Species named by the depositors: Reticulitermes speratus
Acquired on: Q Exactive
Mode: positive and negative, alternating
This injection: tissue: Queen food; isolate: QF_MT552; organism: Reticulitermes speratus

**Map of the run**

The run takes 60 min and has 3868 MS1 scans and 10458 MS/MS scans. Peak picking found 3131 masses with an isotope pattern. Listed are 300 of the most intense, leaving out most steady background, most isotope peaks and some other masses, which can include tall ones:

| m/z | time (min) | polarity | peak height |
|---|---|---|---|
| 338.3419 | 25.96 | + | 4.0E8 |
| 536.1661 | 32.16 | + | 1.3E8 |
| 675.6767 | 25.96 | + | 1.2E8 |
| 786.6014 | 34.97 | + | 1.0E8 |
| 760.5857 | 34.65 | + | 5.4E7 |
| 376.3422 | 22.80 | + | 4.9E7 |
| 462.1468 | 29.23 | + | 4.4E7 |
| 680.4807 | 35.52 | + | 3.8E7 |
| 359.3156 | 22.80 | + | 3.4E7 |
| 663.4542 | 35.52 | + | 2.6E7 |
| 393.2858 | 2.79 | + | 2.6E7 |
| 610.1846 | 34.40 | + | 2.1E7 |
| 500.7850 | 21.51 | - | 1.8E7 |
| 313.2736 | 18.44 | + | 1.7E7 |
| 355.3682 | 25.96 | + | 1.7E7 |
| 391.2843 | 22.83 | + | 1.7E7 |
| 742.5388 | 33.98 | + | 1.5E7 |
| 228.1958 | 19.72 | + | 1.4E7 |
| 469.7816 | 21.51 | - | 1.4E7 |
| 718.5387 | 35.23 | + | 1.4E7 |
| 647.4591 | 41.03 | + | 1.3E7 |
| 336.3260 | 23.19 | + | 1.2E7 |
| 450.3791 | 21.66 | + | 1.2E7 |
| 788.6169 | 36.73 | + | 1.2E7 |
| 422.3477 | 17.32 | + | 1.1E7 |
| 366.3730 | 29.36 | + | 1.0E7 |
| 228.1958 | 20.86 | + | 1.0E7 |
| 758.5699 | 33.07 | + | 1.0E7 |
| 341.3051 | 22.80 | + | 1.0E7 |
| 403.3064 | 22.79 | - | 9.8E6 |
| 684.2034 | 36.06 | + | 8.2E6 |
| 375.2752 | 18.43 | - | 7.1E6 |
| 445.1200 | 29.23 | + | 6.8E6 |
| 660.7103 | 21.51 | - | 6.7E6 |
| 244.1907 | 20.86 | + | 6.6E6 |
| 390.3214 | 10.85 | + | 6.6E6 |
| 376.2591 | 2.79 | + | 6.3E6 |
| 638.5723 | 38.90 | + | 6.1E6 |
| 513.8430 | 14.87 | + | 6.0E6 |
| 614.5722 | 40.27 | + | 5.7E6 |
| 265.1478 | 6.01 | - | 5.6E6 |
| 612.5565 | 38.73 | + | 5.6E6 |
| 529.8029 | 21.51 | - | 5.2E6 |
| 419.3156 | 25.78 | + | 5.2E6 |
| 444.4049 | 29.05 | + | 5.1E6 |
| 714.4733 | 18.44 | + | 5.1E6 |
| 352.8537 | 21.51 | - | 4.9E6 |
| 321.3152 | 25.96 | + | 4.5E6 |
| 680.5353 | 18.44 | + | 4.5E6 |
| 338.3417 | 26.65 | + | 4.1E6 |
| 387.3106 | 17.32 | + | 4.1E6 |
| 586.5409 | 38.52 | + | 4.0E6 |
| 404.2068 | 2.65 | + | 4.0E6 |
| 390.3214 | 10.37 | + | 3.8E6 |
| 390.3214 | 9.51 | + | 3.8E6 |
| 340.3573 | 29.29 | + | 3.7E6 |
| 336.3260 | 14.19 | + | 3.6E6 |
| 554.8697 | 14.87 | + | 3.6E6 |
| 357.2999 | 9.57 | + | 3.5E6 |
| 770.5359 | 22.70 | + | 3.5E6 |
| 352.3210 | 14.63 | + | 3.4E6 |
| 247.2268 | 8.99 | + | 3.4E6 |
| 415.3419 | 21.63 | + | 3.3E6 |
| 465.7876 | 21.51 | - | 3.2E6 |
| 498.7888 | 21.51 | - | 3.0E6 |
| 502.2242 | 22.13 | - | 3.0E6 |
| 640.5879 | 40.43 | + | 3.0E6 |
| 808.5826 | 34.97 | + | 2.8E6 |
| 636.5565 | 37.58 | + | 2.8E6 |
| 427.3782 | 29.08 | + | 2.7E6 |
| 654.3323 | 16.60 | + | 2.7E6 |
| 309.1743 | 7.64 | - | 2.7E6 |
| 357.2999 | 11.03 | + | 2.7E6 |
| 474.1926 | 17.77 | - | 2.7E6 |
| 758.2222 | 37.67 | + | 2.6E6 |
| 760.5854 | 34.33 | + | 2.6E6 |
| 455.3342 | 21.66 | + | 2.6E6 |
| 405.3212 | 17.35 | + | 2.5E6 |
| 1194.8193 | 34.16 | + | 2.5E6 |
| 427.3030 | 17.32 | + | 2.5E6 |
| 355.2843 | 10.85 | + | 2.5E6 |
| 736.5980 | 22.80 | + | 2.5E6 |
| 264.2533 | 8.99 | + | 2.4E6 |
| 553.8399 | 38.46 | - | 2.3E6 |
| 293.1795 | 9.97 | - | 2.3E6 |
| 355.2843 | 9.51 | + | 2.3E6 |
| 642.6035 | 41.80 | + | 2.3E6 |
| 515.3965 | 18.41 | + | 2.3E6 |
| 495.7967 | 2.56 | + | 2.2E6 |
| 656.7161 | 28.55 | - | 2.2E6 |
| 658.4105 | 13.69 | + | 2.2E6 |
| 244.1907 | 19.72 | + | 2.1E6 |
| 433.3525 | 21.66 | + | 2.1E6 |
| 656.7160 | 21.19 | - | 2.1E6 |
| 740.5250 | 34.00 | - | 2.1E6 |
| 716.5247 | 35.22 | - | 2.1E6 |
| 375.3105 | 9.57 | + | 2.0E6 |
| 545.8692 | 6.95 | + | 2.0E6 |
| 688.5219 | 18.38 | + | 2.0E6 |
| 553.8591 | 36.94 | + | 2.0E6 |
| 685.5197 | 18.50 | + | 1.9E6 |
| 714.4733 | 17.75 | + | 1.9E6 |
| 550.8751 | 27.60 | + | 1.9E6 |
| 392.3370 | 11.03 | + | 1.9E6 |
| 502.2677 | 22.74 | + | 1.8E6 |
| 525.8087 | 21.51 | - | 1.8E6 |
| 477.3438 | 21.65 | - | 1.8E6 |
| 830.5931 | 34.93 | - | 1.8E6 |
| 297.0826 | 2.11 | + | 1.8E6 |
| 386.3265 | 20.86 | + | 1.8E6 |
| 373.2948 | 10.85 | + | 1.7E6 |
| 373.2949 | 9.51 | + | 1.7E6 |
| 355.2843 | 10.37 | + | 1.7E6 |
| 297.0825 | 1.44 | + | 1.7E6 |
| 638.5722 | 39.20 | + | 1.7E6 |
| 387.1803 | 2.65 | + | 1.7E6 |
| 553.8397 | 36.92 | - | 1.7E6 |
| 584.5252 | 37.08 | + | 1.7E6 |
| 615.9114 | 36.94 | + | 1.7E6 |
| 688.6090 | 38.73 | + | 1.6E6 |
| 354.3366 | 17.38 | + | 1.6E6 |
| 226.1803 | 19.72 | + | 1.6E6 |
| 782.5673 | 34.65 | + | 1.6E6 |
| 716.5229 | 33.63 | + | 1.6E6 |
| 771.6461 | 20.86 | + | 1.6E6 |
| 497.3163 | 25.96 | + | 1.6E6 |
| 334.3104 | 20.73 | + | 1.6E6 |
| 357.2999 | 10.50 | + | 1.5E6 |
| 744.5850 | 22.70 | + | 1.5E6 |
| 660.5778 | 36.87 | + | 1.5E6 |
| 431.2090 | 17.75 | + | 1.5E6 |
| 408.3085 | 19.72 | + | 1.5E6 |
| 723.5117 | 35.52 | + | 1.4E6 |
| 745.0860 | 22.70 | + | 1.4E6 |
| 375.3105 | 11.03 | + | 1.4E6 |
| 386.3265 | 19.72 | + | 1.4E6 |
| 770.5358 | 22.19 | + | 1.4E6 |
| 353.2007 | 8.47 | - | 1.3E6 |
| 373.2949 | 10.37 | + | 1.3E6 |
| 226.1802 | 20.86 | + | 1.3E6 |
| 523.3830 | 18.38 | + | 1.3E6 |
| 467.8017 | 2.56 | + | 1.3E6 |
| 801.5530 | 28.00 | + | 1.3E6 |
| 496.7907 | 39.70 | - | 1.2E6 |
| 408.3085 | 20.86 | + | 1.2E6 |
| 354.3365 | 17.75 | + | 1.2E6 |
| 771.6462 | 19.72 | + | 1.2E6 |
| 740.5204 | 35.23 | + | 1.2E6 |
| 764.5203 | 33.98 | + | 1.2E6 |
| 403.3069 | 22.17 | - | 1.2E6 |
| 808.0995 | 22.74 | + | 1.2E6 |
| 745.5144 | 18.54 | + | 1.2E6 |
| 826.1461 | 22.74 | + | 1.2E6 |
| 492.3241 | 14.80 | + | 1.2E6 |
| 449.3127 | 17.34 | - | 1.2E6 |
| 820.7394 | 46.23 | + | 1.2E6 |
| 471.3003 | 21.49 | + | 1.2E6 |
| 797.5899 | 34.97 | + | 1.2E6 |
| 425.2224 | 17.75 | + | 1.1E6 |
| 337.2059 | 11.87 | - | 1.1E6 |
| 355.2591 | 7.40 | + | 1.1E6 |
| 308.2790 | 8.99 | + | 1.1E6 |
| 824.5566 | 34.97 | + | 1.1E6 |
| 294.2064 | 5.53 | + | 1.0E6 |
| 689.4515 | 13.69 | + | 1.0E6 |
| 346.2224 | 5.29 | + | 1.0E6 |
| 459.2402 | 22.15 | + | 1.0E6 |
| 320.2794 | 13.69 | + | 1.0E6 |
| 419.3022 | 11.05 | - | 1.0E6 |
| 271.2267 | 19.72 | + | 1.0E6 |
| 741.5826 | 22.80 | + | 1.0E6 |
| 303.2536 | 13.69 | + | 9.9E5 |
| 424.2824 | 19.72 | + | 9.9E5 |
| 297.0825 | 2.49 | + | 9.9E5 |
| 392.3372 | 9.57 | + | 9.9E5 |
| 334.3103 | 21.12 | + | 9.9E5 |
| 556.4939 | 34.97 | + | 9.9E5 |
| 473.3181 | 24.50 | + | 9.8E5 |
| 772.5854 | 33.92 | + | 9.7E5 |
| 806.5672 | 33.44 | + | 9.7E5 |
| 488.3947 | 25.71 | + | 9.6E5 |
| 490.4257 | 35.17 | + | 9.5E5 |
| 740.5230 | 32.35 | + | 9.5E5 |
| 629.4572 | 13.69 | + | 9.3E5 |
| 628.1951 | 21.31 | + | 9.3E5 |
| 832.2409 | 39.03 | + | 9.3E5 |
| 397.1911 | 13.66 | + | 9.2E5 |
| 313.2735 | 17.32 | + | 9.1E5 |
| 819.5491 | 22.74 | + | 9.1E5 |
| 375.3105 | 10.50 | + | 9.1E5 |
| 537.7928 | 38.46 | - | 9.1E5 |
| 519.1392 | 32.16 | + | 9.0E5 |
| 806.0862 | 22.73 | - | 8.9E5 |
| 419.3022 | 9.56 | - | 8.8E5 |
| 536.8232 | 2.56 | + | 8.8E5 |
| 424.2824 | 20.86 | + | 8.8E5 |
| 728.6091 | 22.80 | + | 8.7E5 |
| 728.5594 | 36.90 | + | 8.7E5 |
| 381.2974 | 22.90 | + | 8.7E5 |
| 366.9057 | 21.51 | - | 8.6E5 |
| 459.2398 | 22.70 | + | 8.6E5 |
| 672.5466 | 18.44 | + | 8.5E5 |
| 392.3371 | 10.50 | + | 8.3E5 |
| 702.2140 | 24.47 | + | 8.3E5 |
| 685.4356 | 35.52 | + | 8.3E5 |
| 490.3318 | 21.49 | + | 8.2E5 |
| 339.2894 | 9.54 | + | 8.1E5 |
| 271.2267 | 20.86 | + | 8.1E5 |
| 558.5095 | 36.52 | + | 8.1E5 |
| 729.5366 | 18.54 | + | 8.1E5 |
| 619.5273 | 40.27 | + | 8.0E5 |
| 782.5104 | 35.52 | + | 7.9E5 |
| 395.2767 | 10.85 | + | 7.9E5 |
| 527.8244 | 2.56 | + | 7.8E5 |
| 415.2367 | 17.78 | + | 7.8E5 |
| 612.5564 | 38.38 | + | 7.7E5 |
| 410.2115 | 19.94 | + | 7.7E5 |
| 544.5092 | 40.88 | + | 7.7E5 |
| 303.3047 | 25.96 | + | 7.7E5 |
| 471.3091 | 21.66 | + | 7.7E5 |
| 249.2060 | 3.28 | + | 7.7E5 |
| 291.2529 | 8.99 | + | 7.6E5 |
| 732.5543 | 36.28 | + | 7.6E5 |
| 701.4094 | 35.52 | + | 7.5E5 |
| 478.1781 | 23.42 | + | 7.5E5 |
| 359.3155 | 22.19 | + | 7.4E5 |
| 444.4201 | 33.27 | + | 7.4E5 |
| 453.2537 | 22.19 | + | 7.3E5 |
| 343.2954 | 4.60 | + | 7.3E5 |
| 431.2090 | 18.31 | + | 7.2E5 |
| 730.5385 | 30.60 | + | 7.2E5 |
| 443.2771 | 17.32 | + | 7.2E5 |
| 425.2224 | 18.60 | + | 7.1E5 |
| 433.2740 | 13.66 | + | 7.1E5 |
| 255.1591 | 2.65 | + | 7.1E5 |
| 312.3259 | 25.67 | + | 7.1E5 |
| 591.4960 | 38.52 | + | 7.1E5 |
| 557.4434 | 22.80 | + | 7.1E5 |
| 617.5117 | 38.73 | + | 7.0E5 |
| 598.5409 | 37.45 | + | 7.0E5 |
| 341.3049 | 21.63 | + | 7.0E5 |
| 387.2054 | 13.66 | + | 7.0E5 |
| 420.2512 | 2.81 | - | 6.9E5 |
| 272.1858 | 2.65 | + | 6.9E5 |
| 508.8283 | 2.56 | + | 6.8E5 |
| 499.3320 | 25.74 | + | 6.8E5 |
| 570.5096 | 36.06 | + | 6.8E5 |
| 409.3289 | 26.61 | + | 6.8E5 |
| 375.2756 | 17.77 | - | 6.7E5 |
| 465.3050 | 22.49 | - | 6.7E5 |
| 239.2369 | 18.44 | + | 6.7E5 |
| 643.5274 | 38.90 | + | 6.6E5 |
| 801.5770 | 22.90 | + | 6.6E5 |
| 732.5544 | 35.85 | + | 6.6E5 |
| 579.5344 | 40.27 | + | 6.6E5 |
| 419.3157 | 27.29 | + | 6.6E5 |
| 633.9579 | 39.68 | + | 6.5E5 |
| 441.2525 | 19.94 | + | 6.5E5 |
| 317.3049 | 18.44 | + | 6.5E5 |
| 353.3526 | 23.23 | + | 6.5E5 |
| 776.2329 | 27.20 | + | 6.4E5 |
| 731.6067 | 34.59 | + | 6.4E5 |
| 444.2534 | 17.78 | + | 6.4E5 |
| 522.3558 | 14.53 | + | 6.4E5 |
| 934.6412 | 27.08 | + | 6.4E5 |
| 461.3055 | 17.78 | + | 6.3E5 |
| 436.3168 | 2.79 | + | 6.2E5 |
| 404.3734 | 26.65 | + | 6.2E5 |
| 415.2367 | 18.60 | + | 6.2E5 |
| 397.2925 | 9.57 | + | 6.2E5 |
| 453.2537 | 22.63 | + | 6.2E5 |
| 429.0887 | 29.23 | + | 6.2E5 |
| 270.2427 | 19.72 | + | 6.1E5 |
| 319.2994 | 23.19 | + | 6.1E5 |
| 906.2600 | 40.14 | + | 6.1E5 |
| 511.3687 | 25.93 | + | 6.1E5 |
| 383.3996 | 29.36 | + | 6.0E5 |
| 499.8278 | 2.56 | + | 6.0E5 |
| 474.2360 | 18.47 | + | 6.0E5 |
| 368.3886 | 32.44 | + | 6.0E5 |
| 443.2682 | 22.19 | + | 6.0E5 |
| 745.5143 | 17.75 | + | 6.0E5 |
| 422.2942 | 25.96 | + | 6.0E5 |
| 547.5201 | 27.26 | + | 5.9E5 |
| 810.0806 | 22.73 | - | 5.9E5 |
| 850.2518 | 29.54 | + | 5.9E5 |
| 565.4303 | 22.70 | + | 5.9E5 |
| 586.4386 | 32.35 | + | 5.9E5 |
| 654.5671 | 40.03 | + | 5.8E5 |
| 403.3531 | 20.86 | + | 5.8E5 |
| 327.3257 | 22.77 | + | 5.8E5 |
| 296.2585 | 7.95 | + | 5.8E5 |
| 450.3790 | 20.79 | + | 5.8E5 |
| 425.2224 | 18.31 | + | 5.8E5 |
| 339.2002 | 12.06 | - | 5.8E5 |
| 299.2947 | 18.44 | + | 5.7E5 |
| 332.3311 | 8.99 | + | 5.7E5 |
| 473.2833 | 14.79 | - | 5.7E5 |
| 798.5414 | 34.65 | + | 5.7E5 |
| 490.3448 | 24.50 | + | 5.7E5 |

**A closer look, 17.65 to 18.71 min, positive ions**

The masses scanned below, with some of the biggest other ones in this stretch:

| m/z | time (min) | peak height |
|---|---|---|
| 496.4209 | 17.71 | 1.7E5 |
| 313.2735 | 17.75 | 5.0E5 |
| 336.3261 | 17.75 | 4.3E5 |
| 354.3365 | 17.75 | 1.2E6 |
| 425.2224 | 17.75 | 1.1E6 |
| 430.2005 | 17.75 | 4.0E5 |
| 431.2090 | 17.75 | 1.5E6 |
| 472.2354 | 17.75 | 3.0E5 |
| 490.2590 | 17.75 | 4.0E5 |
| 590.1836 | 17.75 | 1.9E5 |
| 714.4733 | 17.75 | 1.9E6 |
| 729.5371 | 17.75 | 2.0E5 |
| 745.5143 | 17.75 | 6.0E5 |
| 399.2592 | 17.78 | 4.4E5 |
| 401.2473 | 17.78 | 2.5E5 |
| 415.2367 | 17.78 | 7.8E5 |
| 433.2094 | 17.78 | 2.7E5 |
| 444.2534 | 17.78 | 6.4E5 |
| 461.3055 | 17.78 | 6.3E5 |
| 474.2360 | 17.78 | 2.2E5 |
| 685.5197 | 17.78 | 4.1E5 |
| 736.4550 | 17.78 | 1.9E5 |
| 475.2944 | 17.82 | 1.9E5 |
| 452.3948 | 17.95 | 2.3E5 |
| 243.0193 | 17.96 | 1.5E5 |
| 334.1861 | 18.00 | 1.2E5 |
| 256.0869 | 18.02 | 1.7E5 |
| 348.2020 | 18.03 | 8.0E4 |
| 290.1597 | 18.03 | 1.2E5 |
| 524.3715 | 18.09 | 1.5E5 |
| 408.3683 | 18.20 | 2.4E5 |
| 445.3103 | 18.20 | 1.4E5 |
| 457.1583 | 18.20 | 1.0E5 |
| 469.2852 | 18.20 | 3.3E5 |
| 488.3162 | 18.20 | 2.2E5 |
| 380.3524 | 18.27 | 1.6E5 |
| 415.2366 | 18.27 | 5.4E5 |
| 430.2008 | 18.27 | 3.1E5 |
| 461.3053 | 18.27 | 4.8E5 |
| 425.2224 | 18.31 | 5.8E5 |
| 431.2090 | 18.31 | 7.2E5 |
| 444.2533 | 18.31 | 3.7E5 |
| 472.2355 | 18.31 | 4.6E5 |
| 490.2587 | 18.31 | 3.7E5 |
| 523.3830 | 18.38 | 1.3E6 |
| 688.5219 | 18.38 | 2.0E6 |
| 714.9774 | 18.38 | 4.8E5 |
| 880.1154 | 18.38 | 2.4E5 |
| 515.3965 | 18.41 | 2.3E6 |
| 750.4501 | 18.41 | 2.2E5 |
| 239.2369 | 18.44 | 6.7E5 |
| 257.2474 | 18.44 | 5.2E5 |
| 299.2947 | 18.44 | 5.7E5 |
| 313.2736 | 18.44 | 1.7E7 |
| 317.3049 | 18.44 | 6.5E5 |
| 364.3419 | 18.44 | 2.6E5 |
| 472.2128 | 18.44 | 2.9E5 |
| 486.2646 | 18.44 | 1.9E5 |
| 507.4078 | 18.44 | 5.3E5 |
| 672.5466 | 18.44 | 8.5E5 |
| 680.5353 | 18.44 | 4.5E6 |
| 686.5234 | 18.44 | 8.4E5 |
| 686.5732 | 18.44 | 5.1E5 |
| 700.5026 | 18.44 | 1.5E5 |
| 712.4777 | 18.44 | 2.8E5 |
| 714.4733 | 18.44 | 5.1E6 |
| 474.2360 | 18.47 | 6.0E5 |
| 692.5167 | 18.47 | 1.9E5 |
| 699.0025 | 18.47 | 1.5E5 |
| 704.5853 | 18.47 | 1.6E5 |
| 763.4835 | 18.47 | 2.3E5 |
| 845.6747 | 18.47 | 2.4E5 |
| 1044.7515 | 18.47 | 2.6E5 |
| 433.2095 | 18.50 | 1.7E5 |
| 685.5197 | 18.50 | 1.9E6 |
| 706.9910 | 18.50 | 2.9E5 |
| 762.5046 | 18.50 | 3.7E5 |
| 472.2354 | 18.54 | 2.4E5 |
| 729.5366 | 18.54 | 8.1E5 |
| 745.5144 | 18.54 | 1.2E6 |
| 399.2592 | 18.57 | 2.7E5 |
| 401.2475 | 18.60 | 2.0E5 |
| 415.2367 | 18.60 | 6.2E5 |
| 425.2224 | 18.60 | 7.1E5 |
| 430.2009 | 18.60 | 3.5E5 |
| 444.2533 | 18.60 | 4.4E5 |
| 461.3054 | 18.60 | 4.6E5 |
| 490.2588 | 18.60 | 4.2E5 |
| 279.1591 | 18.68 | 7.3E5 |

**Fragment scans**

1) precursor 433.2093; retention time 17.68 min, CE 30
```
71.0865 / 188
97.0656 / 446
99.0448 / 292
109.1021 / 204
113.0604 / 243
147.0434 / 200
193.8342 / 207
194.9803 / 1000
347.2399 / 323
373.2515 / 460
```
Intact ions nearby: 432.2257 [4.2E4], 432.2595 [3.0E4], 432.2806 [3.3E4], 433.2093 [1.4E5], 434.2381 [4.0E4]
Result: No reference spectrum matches. No formula scored well.

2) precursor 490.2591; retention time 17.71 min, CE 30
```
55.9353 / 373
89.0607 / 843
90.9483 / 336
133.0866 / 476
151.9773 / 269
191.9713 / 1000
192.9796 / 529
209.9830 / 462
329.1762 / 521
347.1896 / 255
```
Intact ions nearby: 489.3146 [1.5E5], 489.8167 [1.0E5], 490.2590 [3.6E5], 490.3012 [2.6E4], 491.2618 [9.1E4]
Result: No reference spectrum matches. No formula scored well.

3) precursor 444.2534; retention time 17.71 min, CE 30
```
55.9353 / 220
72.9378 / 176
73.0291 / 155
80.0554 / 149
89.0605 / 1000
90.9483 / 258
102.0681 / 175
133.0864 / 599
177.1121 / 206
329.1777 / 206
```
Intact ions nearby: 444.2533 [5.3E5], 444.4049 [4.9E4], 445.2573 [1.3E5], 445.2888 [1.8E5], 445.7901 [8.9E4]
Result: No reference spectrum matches. No formula scored well.

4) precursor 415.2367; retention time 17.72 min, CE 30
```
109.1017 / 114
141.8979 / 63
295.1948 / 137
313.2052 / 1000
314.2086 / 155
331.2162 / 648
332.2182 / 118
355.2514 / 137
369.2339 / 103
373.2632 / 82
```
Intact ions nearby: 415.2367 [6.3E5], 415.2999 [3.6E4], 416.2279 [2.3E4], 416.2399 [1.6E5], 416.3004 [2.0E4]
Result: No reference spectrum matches. No formula scored well.

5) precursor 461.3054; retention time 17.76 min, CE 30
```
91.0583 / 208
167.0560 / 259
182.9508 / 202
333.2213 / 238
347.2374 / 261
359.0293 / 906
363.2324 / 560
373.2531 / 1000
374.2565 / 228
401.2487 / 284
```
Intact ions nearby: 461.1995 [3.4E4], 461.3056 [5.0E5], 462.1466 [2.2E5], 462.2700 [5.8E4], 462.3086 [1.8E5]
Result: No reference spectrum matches. No formula scored well.

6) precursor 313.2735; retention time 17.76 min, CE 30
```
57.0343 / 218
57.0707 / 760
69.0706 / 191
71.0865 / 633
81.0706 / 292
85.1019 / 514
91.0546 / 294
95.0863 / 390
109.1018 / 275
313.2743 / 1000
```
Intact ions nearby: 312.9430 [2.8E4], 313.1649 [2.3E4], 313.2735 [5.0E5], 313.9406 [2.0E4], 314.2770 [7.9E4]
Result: Likely the lipid MG 16:0 (C19H38O4, [M+H-H2O]+). (p = 0.90).
Annotated peaks:
  m/z 57.0343 C3H5O+
  m/z 57.0707 C4H9+
  m/z 69.0706 C5H9+
  m/z 71.0865 C5H11+
  m/z 81.0706 C6H9+
  m/z 85.1019 C6H13+
  m/z 91.0546 C7H7+
  m/z 95.0863 C7H11+
  m/z 109.1018 C8H13+
  m/z 313.2743 C19H37O3+ (precursor)

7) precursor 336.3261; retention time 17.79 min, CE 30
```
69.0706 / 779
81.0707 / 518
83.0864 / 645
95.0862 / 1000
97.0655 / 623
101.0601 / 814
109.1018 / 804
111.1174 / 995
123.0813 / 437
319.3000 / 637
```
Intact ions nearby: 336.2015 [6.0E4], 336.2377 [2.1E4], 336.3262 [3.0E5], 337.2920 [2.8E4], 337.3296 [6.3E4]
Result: The ion is C22H42NO+. (p = 0.90).
Annotated peaks:
  m/z 69.0706 C5H9+
  m/z 81.0707 C6H9+
  m/z 83.0864 C6H11+
  m/z 95.0862 C7H11+
  m/z 97.0655 C6H9O+
  m/z 109.1018 C8H13+
  m/z 111.1174 C8H15+
  m/z 123.0813 C8H11O+
  m/z 319.3000 C22H39O+ loss of NH3

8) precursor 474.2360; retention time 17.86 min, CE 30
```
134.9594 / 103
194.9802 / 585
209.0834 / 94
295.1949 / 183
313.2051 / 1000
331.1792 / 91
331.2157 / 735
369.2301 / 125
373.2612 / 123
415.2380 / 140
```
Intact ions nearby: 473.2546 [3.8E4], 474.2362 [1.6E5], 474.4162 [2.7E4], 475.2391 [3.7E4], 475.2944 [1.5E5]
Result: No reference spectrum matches. No formula scored well.

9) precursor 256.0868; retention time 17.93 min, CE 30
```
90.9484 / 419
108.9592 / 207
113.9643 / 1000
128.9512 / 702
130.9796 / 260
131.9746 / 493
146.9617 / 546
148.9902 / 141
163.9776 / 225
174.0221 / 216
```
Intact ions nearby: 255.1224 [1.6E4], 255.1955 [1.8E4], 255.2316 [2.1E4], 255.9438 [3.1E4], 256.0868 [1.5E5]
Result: Reads as iron adduct ion (FeC10H20N2O2+). (p = 0.95)

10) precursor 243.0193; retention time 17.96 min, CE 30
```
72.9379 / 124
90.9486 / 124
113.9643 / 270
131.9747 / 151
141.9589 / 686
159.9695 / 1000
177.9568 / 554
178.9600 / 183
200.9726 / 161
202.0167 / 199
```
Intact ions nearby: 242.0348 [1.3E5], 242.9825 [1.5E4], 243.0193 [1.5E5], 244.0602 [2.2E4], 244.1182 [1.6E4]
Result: Reads as inorganic or metal-containing ion. (p = 0.80)

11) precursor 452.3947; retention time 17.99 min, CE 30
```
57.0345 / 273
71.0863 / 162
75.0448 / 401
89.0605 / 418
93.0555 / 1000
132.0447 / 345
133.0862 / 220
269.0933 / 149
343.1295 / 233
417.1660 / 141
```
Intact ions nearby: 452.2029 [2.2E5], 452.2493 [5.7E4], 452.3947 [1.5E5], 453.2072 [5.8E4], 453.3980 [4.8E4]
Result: Ion formula probably C24H54NO6+. This spectrum alone may not be enough to confirm it. (p = 0.71) The spectrum may be mixed.
Structure candidates for C24H50O6 [M+NH4]+, most likely first:
  CCCCCCCCCCCCCCOCCOCCOCCOCCOCCO: 0.39
  not listed: 0.61
Annotated peaks:
  m/z 57.0345 C3H5O+
  m/z 71.0863 C5H11+
  m/z 75.0448 C3H7O2+
  m/z 93.0555 C3H9O3+

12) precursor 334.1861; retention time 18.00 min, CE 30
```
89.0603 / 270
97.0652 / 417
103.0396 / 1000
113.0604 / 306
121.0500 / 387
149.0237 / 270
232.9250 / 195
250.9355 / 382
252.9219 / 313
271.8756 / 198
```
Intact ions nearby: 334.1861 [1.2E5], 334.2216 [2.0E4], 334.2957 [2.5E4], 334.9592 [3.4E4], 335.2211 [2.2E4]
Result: The ion is C15H28NO7+. (p = 0.92).
Annotated peaks:
  m/z 89.0603 C4H9O2+
  m/z 97.0652 C6H9O+
  m/z 103.0396 C4H7O3+
  m/z 113.0604 C6H9O2+
  m/z 121.0500 C4H9O4+
  m/z 149.0237 C8H5O3+

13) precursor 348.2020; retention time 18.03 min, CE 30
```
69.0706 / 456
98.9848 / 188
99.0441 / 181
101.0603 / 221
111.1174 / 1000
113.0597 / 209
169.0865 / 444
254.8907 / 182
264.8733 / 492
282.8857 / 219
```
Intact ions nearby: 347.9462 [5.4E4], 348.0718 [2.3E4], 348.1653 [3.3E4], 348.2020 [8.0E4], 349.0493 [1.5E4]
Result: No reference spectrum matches. No formula scored well. The spectrum may be mixed.

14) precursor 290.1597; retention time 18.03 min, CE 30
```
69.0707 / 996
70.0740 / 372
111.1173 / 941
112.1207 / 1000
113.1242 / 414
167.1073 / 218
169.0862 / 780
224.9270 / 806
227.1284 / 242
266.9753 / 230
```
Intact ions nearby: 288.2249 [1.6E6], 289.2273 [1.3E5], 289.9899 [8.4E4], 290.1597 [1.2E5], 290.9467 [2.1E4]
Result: Ion formula probably C13H24NO6+. (p = 0.64) The spectrum may be mixed.
Annotated peaks:
  m/z 69.0707 C5H9+
  m/z 111.1173 C8H15+
  m/z 167.1073 C10H15O2+
  m/z 169.0862 C9H13O3+
  m/z 227.1284 C12H19O4+ loss of CH5NO2

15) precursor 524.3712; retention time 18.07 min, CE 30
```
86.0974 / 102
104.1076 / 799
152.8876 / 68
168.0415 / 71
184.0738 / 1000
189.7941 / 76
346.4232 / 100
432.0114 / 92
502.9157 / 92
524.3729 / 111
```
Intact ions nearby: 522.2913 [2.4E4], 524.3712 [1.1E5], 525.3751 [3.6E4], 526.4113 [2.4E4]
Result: Fragments are those of a lysophosphatidylcholine. Mass fits LPC 18:0, C26H54NO7P, as [M+H]+.
Annotated peaks:
  m/z 86.0974 C5H12N+
  m/z 104.1076 C5H14NO+
  m/z 168.0415 C4H11NO4P+
  m/z 184.0738 C5H15NO4P+
  m/z 524.3729 C26H55NO7P+ (precursor)

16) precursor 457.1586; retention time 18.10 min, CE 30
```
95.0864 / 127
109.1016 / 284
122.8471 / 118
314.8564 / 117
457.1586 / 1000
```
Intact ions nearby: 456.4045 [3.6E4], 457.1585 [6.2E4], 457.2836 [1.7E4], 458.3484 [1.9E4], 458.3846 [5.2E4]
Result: C21H26N2NaO8+; most likely C21H26N2O8 as [M+Na]+. No structure assigned. (p = 0.88). Likely class: Benzene and substituted derivatives. Another ion of the same compound would help confirm this.
Annotated peaks:
  m/z 95.0864 C7H11+
  m/z 109.1016 C8H13+
  m/z 457.1586 C21H26N2NaO8+ (precursor)

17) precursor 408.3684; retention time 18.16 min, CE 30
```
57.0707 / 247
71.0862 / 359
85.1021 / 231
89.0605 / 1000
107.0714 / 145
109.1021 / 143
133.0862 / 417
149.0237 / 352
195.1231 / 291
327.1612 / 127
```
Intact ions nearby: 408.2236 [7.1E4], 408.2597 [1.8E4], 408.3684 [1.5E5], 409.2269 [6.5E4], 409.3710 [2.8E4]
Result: Tentatively 2-[2-[2-(2-tetradecoxyethoxy)ethoxy]ethoxy]ethanol, CCCCCCCCCCCCCCOCCOCCOCCOCCO or a related isomer (C22H46O5, [M+NH4]+). (p = 0.65).
Annotated peaks:
  m/z 57.0707 C4H9+
  m/z 71.0862 C5H11+
  m/z 85.1021 C6H13+
  m/z 107.0714 C4H11O3+
  m/z 109.1021 C8H13+
  m/z 195.1231 C8H19O5+

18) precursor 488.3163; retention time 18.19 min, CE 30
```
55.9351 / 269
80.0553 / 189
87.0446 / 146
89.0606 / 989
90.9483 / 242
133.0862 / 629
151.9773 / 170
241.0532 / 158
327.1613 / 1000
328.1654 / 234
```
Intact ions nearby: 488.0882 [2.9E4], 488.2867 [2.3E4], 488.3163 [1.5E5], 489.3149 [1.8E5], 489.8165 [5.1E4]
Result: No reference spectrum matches. No formula scored well.

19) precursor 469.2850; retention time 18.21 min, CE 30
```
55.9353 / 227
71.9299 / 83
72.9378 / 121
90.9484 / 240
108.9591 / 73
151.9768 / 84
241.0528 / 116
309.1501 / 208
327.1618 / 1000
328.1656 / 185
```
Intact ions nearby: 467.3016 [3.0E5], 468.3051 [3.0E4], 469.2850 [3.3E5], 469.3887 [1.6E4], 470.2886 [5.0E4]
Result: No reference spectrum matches. Tentative formulas, best first: C23H41N4O4S+ 0.24.

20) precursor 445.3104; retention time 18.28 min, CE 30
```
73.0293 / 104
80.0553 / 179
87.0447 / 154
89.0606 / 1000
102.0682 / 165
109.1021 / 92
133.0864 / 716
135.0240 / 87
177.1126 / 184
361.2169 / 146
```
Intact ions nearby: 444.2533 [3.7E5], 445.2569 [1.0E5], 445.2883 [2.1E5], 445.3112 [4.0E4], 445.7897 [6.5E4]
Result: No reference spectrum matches. No formula scored well. The spectrum may be mixed.

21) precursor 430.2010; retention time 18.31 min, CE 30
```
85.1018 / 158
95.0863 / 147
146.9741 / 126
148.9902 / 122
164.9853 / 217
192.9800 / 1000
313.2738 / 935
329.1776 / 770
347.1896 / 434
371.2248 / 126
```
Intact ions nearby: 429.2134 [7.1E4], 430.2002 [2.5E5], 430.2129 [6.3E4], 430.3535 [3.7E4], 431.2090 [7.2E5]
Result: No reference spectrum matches. No formula scored well.

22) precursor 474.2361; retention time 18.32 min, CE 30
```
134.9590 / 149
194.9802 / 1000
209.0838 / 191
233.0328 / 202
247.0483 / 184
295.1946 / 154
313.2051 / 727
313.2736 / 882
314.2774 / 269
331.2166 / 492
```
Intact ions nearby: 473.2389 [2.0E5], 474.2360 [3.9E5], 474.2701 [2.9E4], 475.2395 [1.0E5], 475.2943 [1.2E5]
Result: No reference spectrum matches. No formula scored well.

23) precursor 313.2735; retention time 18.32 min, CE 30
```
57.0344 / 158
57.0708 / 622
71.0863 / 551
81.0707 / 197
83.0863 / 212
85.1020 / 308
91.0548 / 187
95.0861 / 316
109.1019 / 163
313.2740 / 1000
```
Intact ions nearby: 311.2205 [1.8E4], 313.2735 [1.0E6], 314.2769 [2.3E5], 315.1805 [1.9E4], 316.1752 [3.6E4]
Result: Tentatively the lipid MG 16:0 (C19H38O4, [M+H-H2O]+). (p = 0.55).
Annotated peaks:
  m/z 57.0344 C3H5O+
  m/z 57.0708 C4H9+
  m/z 71.0863 C5H11+
  m/z 81.0707 C6H9+
  m/z 83.0863 C6H11+
  m/z 85.1020 C6H13+
  m/z 91.0548 C7H7+
  m/z 95.0861 C7H11+
  m/z 109.1019 C8H13+
  m/z 313.2740 C19H37O3+ (precursor)

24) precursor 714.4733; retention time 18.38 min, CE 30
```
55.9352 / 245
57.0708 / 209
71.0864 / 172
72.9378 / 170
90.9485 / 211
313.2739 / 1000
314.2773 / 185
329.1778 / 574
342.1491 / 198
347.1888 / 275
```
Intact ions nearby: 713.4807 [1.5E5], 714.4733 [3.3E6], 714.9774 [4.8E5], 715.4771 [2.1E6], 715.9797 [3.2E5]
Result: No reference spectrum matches. Tentative formulas, best first: C45H64NO6+ 0.43.

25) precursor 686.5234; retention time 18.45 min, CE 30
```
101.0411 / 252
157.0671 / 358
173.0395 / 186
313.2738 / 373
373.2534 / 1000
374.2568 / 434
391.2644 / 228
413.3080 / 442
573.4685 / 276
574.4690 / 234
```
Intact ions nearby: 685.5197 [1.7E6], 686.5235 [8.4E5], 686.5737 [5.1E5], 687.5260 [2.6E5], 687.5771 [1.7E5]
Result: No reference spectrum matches. No formula scored well.

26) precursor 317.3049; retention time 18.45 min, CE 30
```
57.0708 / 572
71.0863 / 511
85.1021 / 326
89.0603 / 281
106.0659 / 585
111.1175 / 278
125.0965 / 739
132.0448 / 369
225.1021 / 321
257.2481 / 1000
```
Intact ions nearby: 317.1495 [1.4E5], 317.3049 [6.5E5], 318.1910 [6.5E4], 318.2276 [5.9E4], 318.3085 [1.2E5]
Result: Ion formula probably C19H41O3+. (p = 0.56).
Annotated peaks:
  m/z 57.0708 C4H9+
  m/z 71.0863 C5H11+
  m/z 85.1021 C6H13+
  m/z 111.1175 C8H15+
  m/z 125.0965 C8H13O+
  m/z 257.2481 C16H33O2+ loss of C3H8O

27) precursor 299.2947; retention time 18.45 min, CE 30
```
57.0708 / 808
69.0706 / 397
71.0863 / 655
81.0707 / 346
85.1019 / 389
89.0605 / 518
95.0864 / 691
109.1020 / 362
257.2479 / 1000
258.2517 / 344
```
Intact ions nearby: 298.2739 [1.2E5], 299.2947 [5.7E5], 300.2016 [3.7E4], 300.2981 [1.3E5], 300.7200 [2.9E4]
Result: C19H39O2+; most likely C19H38O2 as [M+H]+. No structure assigned. (p = 0.93). Likely class: Fatty Acyls.
Annotated peaks:
  m/z 57.0708 C4H9+
  m/z 69.0706 C5H9+
  m/z 71.0863 C5H11+
  m/z 81.0707 C6H9+
  m/z 85.1019 C6H13+
  m/z 95.0864 C7H11+
  m/z 109.1020 C8H13+
  m/z 257.2479 C16H33O2+ loss of C3H6

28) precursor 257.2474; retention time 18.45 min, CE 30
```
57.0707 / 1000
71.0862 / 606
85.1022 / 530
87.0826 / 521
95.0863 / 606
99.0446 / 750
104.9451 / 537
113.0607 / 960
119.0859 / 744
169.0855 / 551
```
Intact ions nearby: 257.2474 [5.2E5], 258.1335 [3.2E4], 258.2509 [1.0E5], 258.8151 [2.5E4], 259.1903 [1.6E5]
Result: Comes out with scan 27, which has this ion among its fragments, so it may be a piece formed before the scan. Without that clue: C16H33O2+; most likely C16H32O2 as [M+H]+. No structure assigned.

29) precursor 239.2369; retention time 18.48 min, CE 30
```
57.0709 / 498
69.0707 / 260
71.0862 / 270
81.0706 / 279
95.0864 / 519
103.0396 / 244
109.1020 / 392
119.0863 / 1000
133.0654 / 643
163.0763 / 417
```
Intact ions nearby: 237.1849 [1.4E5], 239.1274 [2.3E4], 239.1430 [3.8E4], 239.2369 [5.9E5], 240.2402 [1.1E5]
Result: C16H31O+; most likely C16H30O as [M+H]+. No structure assigned. (p = 0.75).
Structure candidates for C16H30O [M+H]+, most likely first:
  Muscone, CC1CCCCCCCCCCCCC(=O)C1: 0.23
  hexadec-1-yn-3-ol, C#CC(O)CCCCCCCCCCCCC: 0.03
  not listed: 0.74
Annotated peaks:
  m/z 57.0709 C4H9+
  m/z 69.0707 C5H9+
  m/z 71.0862 C5H11+
  m/z 81.0706 C6H9+
  m/z 95.0864 C7H11+
  m/z 109.1020 C8H13+

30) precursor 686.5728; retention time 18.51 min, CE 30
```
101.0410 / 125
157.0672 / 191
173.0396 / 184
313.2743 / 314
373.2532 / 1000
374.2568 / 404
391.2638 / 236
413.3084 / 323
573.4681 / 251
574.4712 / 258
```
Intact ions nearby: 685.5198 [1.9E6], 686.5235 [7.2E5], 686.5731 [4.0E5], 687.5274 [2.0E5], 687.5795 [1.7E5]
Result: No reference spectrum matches. No formula scored well. The spectrum may be mixed.

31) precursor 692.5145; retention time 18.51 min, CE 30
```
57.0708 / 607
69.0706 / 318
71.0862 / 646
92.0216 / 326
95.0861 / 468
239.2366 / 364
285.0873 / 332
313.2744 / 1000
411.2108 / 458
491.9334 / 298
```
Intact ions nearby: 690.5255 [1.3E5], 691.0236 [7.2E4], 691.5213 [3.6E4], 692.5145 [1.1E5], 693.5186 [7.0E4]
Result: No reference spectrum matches. No formula scored well.

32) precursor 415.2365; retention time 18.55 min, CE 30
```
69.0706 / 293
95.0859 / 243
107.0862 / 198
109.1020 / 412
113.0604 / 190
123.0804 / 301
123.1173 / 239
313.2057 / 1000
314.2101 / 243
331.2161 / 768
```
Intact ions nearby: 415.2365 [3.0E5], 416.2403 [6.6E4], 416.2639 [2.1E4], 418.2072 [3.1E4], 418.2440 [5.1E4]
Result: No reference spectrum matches. No formula scored well.

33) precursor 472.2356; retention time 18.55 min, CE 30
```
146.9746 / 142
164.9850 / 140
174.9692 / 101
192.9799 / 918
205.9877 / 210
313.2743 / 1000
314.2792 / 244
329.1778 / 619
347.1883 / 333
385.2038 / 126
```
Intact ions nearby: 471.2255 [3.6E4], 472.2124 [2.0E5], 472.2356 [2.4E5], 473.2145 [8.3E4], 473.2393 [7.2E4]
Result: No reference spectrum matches. No formula scored well. The spectrum may be mixed.

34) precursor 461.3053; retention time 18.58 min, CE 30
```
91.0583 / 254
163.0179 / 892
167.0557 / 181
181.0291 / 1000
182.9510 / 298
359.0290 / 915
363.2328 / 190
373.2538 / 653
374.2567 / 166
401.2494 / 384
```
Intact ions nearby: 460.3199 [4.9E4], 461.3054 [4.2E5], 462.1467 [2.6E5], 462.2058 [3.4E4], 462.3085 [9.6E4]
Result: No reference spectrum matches. No formula scored well.

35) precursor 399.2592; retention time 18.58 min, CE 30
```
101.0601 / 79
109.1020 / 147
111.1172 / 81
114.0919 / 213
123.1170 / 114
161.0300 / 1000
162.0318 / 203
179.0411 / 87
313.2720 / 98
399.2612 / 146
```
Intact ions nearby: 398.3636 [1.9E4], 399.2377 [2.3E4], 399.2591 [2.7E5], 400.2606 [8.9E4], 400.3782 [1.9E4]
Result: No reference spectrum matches. No formula scored well.

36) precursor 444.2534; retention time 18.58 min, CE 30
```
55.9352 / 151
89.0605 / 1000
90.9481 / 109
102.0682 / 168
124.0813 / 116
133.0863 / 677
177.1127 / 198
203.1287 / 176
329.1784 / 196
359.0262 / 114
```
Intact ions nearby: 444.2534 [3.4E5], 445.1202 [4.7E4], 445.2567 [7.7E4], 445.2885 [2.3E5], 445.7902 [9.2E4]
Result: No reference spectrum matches. No formula scored well.

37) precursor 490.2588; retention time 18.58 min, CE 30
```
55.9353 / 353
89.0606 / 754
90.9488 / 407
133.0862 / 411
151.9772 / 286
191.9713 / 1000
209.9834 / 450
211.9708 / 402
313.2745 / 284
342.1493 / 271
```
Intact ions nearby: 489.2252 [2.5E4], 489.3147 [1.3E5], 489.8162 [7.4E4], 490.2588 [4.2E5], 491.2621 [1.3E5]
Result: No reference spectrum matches. No formula scored well.

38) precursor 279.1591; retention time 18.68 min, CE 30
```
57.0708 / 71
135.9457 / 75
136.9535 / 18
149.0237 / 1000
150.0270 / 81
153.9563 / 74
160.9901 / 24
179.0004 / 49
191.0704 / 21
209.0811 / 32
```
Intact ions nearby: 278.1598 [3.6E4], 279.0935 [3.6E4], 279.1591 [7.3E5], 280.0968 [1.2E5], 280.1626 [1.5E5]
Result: C16H23O4+; most likely C16H22O4 as [M+H]+. No structure assigned. (p = 1.00). Likely class: Benzene and substituted derivatives.
Annotated peaks:
  m/z 57.0708 C4H9+
  m/z 149.0237 C8H5O3+

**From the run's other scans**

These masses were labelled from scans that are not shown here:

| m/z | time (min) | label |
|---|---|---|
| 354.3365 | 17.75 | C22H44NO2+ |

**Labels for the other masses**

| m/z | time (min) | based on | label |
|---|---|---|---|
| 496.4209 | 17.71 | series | probably a PEG-type polymer or detergent, in a series 44.026 Da apart in neutral mass |
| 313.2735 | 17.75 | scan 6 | likely MG 16:0, C19H38O4 [M+H-H2O]+ |
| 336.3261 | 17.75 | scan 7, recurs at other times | C22H42NO+ (perhaps background, or a peak's tail) |
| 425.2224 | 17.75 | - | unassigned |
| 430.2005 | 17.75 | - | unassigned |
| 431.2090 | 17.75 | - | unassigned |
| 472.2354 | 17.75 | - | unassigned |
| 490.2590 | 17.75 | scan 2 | unassigned |
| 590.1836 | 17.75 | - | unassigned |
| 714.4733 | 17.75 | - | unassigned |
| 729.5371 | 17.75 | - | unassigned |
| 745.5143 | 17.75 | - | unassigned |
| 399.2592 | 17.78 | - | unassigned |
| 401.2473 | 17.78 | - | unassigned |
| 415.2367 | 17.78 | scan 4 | unassigned |
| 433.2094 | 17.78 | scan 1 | unassigned |
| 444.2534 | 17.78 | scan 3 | unassigned |
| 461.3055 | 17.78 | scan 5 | unassigned |
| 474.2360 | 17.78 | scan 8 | unassigned |
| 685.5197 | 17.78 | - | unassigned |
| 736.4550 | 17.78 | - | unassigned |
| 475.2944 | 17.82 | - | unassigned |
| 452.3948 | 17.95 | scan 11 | tentatively C24H54NO6+ (the spectrum may be mixed), in a PEG-type series, so probably a contaminant |
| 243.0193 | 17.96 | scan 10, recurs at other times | probably an inorganic or metal-containing ion (perhaps background, or a peak's tail) |
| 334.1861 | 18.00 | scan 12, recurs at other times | C15H28NO7+ (perhaps background, or a peak's tail) |
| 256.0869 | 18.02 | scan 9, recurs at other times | probably an iron adduct ion (perhaps background, or a peak's tail) |
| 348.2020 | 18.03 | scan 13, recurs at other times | unassigned (perhaps background, or a peak's tail) |
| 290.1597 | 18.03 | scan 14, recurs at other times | tentatively C13H24NO6+ (the spectrum may be mixed) (perhaps background, or a peak's tail) |
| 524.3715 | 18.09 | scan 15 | LPC 18:0, C26H54NO7P [M+H]+ |
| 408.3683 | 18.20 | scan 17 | tentatively 2-[2-[2-(2-tetradecoxyethoxy)ethoxy]ethoxy]ethanol or an isomer, C22H46O5 [M+NH4]+, usually a lab contaminant |
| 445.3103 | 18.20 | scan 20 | unassigned |
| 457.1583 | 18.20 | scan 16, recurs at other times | probably C21H26N2O8 [M+Na]+ (perhaps background, or a peak's tail) |
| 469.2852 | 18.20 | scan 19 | unassigned |
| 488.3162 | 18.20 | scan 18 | unassigned |
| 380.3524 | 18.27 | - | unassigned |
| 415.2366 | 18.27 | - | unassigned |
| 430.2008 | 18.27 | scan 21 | unassigned |
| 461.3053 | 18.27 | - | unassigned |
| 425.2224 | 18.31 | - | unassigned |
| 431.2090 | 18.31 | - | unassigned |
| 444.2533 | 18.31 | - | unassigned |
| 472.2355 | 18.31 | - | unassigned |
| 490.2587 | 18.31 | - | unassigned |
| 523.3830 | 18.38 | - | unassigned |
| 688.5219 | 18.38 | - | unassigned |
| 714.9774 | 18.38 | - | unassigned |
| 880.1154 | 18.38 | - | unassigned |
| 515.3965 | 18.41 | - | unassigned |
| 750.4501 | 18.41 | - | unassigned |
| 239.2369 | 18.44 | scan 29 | probably C16H30O [M+H]+ |
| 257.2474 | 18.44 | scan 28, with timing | C16H33O2+, probably an in-source fragment of the molecule that gives 317.3049 (tentatively C19H41O3+) |
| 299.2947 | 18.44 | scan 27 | probably C19H38O2 [M+H]+ |
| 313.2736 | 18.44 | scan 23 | tentatively MG 16:0, C19H38O4 [M+H-H2O]+ |
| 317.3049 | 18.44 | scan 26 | tentatively C19H41O3+ |
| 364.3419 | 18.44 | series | probably a PEG-type polymer or detergent, in a series 44.026 Da apart in neutral mass |
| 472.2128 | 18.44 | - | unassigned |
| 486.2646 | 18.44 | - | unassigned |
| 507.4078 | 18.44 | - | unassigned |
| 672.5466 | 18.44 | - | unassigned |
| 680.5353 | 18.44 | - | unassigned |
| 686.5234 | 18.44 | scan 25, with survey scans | probably an isotope peak of 685.5197 |
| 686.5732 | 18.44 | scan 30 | unassigned |
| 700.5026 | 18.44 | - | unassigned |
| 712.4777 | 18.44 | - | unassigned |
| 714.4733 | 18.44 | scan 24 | unassigned |
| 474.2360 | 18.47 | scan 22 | unassigned |
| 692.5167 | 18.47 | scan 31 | unassigned |
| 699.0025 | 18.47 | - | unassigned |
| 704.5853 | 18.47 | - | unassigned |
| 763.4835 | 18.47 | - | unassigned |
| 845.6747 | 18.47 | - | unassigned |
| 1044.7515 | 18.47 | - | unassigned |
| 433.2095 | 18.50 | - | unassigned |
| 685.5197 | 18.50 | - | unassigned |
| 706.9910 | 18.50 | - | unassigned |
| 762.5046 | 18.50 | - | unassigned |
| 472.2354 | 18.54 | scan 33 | unassigned |
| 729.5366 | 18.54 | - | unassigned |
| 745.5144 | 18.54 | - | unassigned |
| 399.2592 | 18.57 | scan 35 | unassigned |
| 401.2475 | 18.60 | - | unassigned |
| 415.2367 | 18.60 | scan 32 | unassigned |
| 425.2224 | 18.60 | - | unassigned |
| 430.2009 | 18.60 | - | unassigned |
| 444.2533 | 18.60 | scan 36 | unassigned |
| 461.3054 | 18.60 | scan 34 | unassigned |
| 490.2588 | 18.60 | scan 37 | unassigned |
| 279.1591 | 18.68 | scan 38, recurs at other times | probably C16H22O4 [M+H]+ (perhaps background, or a peak's tail) |